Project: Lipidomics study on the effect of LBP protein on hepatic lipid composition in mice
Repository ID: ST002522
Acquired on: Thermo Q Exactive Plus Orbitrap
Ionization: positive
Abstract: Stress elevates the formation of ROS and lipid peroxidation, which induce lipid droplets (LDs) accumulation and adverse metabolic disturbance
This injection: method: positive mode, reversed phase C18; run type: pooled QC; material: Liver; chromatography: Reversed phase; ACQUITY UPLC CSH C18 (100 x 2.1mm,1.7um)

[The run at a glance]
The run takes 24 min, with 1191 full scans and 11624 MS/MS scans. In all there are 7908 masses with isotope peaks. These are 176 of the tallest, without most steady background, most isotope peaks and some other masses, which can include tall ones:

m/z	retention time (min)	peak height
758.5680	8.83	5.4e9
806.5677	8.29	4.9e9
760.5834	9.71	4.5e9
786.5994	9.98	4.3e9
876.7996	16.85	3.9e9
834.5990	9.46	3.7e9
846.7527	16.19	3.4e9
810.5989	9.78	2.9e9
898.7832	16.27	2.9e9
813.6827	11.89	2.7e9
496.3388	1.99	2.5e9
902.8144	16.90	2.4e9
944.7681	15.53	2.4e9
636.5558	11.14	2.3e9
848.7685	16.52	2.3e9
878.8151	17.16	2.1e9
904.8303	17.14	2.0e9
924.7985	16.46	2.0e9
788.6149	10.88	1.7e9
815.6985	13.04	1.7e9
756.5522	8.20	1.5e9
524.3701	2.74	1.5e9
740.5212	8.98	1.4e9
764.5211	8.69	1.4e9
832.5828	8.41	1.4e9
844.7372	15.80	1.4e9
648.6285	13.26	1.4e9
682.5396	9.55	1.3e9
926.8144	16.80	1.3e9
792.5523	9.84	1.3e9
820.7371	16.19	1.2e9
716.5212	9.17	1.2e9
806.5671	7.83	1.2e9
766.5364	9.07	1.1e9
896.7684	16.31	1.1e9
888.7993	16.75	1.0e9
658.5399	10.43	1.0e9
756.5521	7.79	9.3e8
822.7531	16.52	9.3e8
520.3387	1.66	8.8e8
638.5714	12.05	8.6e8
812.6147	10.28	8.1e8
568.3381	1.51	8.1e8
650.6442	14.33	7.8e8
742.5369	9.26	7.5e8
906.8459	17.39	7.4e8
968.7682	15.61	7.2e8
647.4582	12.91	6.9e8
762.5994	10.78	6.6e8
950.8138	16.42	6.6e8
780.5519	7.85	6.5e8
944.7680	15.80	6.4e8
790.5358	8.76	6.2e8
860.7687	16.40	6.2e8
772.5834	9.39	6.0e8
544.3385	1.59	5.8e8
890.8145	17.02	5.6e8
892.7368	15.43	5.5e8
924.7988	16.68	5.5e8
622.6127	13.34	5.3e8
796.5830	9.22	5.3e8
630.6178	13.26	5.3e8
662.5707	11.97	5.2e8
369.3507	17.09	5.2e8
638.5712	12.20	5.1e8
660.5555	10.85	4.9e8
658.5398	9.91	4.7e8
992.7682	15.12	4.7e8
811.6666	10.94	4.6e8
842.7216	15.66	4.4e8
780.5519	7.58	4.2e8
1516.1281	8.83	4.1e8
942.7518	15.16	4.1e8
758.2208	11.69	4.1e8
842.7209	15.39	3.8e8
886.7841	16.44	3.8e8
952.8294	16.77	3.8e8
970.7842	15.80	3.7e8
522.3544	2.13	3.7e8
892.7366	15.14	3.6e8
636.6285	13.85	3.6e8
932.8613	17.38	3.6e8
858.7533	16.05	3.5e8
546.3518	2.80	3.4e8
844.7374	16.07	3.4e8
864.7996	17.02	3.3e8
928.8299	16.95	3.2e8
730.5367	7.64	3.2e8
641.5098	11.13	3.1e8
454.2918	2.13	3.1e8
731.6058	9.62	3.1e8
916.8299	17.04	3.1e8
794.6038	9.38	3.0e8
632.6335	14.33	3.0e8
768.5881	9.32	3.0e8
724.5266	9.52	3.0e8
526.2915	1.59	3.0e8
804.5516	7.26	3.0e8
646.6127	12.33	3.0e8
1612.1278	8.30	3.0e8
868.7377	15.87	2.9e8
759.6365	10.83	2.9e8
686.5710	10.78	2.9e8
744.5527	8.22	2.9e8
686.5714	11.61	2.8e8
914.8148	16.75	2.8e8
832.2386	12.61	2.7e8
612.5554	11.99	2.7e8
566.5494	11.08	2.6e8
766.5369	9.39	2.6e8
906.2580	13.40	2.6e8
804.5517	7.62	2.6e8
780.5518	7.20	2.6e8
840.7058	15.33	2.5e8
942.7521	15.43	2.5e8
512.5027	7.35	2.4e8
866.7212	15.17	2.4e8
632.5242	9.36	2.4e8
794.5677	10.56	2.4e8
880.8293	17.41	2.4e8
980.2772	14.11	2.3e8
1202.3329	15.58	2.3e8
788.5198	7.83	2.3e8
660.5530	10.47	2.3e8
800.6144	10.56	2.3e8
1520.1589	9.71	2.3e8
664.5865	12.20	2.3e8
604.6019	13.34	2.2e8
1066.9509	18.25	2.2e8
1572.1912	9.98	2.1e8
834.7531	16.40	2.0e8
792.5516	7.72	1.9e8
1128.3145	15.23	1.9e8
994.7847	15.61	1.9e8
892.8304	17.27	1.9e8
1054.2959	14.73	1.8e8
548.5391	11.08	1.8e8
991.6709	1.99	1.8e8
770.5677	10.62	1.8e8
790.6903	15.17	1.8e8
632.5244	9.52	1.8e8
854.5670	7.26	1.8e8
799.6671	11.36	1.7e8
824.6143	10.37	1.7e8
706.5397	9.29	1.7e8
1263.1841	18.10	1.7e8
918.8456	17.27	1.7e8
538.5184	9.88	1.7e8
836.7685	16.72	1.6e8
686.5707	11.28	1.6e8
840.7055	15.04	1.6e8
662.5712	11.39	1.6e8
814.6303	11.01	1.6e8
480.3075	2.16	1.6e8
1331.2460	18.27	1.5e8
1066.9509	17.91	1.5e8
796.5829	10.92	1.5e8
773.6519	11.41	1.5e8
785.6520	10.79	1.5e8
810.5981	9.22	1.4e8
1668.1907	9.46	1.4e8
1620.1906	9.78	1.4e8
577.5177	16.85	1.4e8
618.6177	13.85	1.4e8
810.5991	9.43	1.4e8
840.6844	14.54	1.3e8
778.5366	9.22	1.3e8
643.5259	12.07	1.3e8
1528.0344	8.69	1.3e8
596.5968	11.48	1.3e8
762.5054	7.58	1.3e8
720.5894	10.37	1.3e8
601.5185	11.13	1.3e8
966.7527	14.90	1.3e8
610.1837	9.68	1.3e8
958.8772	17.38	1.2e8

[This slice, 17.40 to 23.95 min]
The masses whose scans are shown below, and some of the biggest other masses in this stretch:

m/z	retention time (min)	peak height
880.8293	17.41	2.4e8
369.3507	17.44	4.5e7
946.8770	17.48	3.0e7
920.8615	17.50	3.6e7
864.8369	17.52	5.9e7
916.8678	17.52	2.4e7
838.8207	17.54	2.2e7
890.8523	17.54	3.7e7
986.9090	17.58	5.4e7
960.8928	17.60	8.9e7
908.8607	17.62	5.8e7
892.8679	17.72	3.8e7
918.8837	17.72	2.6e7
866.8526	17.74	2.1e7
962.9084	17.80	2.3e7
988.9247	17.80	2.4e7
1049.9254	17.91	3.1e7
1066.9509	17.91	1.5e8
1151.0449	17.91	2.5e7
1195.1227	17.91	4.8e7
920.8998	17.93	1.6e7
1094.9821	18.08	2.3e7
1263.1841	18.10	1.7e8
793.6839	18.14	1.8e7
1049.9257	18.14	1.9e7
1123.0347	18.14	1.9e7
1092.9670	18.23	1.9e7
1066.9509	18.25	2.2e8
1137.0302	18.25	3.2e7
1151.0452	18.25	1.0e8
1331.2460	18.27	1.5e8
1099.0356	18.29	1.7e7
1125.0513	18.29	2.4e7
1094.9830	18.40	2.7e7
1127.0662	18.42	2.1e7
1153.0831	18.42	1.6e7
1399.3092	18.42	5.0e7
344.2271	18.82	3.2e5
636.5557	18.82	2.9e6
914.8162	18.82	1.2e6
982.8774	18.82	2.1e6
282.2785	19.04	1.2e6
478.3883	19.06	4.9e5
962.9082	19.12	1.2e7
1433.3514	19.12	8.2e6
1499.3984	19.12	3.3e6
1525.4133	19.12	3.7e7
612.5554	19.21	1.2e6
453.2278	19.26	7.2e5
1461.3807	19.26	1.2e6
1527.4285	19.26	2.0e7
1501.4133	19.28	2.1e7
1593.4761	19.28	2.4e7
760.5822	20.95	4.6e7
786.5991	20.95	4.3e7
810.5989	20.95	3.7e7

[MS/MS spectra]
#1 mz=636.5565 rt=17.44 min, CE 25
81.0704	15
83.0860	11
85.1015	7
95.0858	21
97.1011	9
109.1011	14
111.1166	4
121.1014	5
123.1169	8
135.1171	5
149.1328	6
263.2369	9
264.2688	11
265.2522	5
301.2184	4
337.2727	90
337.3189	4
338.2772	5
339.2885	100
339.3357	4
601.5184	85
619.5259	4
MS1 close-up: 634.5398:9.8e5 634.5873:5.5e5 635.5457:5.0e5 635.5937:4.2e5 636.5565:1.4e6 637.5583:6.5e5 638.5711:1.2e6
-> [M+NH4]+ of DG 18:1_18:2, C39H70O5 (rule-based lipid annotation).
Peak assignments: 81.0704 C6H9+; 83.0860 C6H11+; 85.1015 C6H13+; 95.0858 C7H11+; 97.1011 C7H13+; 109.1011 C8H13+; 111.1166 C8H15+; 121.1014 C9H13+; 123.1169 C9H15+; 135.1171 C10H15+; 149.1328 C11H17+; 263.2369 C18H31O+; 264.2688 C18H34N+; 265.2522 C18H33O+; 601.5184 C39H69O4+ (H2O + NH3 lost)

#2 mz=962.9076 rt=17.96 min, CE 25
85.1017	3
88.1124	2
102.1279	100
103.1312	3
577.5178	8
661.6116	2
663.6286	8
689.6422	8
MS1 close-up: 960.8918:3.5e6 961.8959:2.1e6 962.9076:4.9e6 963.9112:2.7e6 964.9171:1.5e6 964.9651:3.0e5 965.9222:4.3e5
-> Tentative composition C61H120NO6+.
Peak assignments: 577.5178 C37H69O4+; 663.6286 C43H83O4+

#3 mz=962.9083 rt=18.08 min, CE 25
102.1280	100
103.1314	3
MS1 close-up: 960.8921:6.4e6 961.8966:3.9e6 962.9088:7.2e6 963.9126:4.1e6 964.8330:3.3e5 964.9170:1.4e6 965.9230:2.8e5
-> Tentative composition C61H120NO6+.

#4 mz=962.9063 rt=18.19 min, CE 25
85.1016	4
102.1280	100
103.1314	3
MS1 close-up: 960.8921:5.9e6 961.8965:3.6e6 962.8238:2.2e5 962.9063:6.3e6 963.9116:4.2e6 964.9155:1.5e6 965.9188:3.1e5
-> Tentative composition C61H120NO6+.

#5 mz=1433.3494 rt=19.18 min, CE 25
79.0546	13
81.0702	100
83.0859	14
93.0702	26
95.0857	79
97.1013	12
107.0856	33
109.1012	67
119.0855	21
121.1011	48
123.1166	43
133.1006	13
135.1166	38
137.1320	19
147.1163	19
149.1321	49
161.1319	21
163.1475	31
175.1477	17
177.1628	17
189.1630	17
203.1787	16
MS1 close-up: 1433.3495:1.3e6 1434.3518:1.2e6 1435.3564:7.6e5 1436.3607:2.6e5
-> Low-mass fragments fit 149.1321 C11H17+, 135.1166 C10H15+, 123.1166 C9H15+, 121.1011 C9H13+, 119.0855 C9H11+, 109.1012 C8H13+, 107.0856 C8H11+, 97.1013 C7H13+, 95.0857 C7H11+, 93.0702 C7H9+, 83.0859 C6H11+, 81.0702 C6H9+, 79.0546 C6H7+.

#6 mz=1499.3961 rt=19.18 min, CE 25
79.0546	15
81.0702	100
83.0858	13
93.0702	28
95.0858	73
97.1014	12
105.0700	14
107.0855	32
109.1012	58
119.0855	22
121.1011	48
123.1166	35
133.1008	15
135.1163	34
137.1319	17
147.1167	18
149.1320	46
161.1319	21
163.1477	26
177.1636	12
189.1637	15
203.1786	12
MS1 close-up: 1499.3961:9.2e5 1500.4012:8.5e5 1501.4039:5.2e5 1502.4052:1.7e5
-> Low-mass fragments fit 147.1167 C11H15+, 133.1008 C10H13+, 123.1166 C9H15+, 121.1011 C9H13+, 119.0855 C9H11+, 109.1012 C8H13+, 107.0855 C8H11+, 105.0700 C8H9+, 97.1014 C7H13+, 95.0858 C7H11+, 93.0702 C7H9+, 83.0858 C6H11+, 81.0702 C6H9+, 79.0546 C6H7+.

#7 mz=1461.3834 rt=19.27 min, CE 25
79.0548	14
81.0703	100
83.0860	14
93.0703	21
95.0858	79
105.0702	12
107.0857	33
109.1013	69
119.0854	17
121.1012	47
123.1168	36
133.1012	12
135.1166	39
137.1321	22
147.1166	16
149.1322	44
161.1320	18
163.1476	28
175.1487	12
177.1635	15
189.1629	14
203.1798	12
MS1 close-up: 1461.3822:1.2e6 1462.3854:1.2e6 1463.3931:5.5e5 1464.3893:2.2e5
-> Low-mass fragments fit 149.1322 C11H17+, 147.1166 C11H15+, 137.1321 C10H17+, 135.1166 C10H15+, 133.1012 C10H13+, 123.1168 C9H15+, 121.1012 C9H13+, 119.0854 C9H11+, 109.1013 C8H13+, 107.0857 C8H11+, 105.0702 C8H9+, 95.0858 C7H11+, 93.0703 C7H9+, 83.0860 C6H11+, 81.0703 C6H9+, 79.0548 C6H7+.

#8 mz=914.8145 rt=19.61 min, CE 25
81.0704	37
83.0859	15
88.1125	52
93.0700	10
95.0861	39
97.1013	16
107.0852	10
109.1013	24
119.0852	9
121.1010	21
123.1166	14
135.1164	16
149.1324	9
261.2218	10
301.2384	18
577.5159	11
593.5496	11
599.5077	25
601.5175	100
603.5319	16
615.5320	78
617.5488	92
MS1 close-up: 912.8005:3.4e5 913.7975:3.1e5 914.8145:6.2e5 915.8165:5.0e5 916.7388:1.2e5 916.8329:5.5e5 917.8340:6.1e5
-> The ion is C58H108NO6+.

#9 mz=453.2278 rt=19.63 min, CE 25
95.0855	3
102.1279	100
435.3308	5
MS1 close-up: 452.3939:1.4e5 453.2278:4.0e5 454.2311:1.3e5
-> Formula candidates: C28H29N4O2+ 0.51. The first would be C28H28N4O2 as [M+H]+. Low-mass fragments fit 102.1279 C6H16N+.

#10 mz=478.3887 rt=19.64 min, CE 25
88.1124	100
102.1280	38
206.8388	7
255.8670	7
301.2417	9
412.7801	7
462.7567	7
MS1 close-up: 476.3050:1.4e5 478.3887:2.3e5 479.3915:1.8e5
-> Low-mass fragments fit 102.1280 C6H16N+, 88.1124 C5H14N+.

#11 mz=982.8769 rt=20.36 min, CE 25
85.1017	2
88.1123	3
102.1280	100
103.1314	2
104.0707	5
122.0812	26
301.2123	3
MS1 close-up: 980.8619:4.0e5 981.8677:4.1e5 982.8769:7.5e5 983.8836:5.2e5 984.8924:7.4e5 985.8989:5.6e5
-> Low-mass fragments fit 122.0812 C4H12NO3+, 102.1280 C6H16N+.

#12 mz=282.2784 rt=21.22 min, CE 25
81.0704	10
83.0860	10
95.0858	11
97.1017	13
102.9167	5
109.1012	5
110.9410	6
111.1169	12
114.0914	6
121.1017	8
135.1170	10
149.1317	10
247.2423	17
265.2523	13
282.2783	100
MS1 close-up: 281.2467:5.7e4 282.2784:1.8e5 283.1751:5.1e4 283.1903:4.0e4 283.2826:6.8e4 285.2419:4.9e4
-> [M+H]+ of C18H35NO. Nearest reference: FA 18:1 amide; the fit is partial.
Peak assignments: 83.0860 C6H11+; 95.0858 C7H11+; 97.1017 C7H13+; 111.1169 C8H15+; 114.0914 C6H12NO+; 135.1170 C10H15+; 247.2423 C18H31+ (H2O + NH3 lost); 265.2523 C18H33O+ (NH3 lost); 282.2783 C18H36NO+ precursor

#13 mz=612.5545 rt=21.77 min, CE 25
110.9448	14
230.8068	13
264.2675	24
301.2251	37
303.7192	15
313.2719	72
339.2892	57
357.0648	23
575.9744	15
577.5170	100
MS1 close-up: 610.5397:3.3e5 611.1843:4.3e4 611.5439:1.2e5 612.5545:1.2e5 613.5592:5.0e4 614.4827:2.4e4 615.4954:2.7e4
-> The ion is C37H74NO5+.

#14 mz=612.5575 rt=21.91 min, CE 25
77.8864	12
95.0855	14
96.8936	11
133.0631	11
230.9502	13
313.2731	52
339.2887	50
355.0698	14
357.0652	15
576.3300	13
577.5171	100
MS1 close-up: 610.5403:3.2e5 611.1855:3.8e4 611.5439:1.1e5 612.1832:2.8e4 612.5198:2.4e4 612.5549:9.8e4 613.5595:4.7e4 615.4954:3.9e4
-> The fragments point to diacylglycerol: DG 16:0_18:1, C37H70O5, [M+NH4]+. Chain lengths come from the fragments; sn-positions and double-bond positions are open.
Peak assignments: 95.0855 C7H11+; 313.2731 C19H37O3+; 339.2887 C21H39O3+

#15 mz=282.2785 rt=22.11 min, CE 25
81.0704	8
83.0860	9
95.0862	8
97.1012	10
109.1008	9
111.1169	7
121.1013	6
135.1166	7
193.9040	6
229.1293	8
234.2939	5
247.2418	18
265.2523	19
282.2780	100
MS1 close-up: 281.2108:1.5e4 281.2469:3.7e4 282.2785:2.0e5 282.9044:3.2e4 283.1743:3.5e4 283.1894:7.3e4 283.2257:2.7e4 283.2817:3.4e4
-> C18H35NO, [M+H]+: FA 18:1 amide or an isomer (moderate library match). The chain is known only by its carbons and double bonds.
Peak assignments: 83.0860 C6H11+; 95.0862 C7H11+; 97.1012 C7H13+; 111.1169 C8H15+; 135.1166 C10H15+; 247.2418 C18H31+ (H2O + NH3 lost); 265.2523 C18H33O+ (NH3 lost); 282.2780 C18H36NO+ precursor

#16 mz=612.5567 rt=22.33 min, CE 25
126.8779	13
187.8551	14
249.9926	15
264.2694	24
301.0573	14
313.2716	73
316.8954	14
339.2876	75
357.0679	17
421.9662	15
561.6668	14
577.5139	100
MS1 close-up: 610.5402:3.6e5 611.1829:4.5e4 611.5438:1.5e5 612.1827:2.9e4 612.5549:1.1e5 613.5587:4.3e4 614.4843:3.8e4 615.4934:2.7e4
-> The ion is C37H74NO5+. This scan alone may not settle the call.

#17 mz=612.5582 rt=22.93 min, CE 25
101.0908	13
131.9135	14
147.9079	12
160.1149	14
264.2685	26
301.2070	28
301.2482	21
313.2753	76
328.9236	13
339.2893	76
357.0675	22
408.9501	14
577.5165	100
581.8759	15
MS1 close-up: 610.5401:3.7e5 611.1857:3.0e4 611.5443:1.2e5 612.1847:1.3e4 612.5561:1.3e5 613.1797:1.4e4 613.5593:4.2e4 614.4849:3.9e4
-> The ion is C37H74NO5+.

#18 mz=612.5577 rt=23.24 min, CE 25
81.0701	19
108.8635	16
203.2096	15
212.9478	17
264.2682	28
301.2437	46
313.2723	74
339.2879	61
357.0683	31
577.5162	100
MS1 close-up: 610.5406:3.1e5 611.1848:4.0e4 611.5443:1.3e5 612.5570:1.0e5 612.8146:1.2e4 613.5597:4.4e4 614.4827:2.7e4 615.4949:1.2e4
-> The ion is C37H74NO5+.

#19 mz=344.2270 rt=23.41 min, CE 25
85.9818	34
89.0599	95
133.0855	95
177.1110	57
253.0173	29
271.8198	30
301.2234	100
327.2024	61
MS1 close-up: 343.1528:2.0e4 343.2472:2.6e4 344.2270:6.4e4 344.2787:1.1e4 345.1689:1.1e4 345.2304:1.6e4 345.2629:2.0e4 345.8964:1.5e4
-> The ion is C14H34NO8+. Likely class: Organooxygen compounds.
Peak assignments: 89.0599 C4H9O2+; 133.0855 C6H13O3+; 327.2024 C14H31O8+ (NH3 lost)

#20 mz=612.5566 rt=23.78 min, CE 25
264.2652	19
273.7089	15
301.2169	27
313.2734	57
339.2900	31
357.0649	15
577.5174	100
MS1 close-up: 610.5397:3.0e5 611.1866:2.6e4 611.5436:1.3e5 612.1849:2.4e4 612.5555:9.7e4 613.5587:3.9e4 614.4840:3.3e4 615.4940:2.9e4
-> diacylglycerol; DG 16:0_18:1; C37H70O5; [M+NH4]+. Chain lengths come from the fragments; sn-positions and double-bond positions are open.
Peak assignments: 301.2169 C20H29O2+; 313.2734 C19H37O3+; 339.2900 C21H39O3+

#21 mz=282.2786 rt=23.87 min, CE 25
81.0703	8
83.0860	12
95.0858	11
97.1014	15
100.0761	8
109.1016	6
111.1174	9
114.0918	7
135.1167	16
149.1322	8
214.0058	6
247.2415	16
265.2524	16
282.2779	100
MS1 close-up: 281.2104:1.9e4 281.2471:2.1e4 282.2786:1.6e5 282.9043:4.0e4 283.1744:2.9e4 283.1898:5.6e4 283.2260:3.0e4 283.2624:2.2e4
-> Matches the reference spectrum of FA 18:1 amide: C18H35NO, ion [M+H]+. Compound class: fatty acid amide.
Peak assignments: 83.0860 C6H11+; 95.0858 C7H11+; 97.1014 C7H13+; 111.1174 C8H15+; 114.0918 C6H12NO+; 135.1167 C10H15+; 149.1322 C11H17+; 247.2415 C18H31+ (H2O + NH3 lost); 265.2524 C18H33O+ (NH3 lost); 282.2779 C18H36NO+ precursor

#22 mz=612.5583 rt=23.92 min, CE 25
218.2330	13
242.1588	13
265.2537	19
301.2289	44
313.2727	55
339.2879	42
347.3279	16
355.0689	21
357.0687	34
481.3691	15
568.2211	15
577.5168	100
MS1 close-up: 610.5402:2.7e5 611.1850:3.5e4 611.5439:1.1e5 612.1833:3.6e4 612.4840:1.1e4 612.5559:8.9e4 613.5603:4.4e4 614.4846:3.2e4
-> Level 3: DG 16:0_18:1 | C37H70O5 | [M+NH4]+.
Peak assignments: 265.2537 C18H33O+

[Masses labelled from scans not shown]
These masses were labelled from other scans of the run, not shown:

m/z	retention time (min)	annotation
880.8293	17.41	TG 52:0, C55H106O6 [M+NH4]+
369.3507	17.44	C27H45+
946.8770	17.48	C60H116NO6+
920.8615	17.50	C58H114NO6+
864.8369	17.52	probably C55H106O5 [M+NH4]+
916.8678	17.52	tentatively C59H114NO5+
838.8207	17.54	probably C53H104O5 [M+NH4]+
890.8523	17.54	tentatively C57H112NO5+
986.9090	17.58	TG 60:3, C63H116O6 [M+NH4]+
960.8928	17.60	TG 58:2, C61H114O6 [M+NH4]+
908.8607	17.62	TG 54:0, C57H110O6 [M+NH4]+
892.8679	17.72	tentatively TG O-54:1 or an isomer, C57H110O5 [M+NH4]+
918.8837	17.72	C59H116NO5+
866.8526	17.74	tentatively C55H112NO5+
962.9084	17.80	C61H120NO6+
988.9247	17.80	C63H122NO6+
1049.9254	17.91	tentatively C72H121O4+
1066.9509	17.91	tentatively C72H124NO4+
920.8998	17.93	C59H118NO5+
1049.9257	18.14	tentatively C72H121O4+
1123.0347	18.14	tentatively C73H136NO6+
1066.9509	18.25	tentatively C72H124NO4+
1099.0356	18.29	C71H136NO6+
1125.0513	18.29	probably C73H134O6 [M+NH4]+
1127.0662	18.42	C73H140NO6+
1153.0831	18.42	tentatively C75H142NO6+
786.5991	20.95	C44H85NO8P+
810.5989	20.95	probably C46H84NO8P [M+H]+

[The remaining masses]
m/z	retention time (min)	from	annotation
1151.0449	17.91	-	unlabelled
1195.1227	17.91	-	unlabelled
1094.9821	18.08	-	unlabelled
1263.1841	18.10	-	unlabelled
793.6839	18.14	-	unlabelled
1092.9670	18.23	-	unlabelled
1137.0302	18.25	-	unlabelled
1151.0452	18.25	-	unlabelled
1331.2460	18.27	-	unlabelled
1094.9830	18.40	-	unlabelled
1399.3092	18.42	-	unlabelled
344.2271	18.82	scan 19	C14H34NO8+
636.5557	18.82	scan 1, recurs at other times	DG 18:1_18:2, C39H70O5 [M+NH4]+ (perhaps background, or a peak's tail)
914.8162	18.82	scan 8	probably C58H108NO6+
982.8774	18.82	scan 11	unlabelled
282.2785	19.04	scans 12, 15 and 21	putatively FA 18:1 amide, C18H35NO [M+H]+, usually a lab contaminant
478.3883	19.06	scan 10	unlabelled
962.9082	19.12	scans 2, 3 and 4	tentatively C61H120NO6+
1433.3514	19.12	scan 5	unlabelled
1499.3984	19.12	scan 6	unlabelled
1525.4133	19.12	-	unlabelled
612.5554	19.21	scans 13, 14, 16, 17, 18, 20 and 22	DG 16:0_18:1, C37H70O5 [M+NH4]+
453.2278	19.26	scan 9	unlabelled
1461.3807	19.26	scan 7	unlabelled
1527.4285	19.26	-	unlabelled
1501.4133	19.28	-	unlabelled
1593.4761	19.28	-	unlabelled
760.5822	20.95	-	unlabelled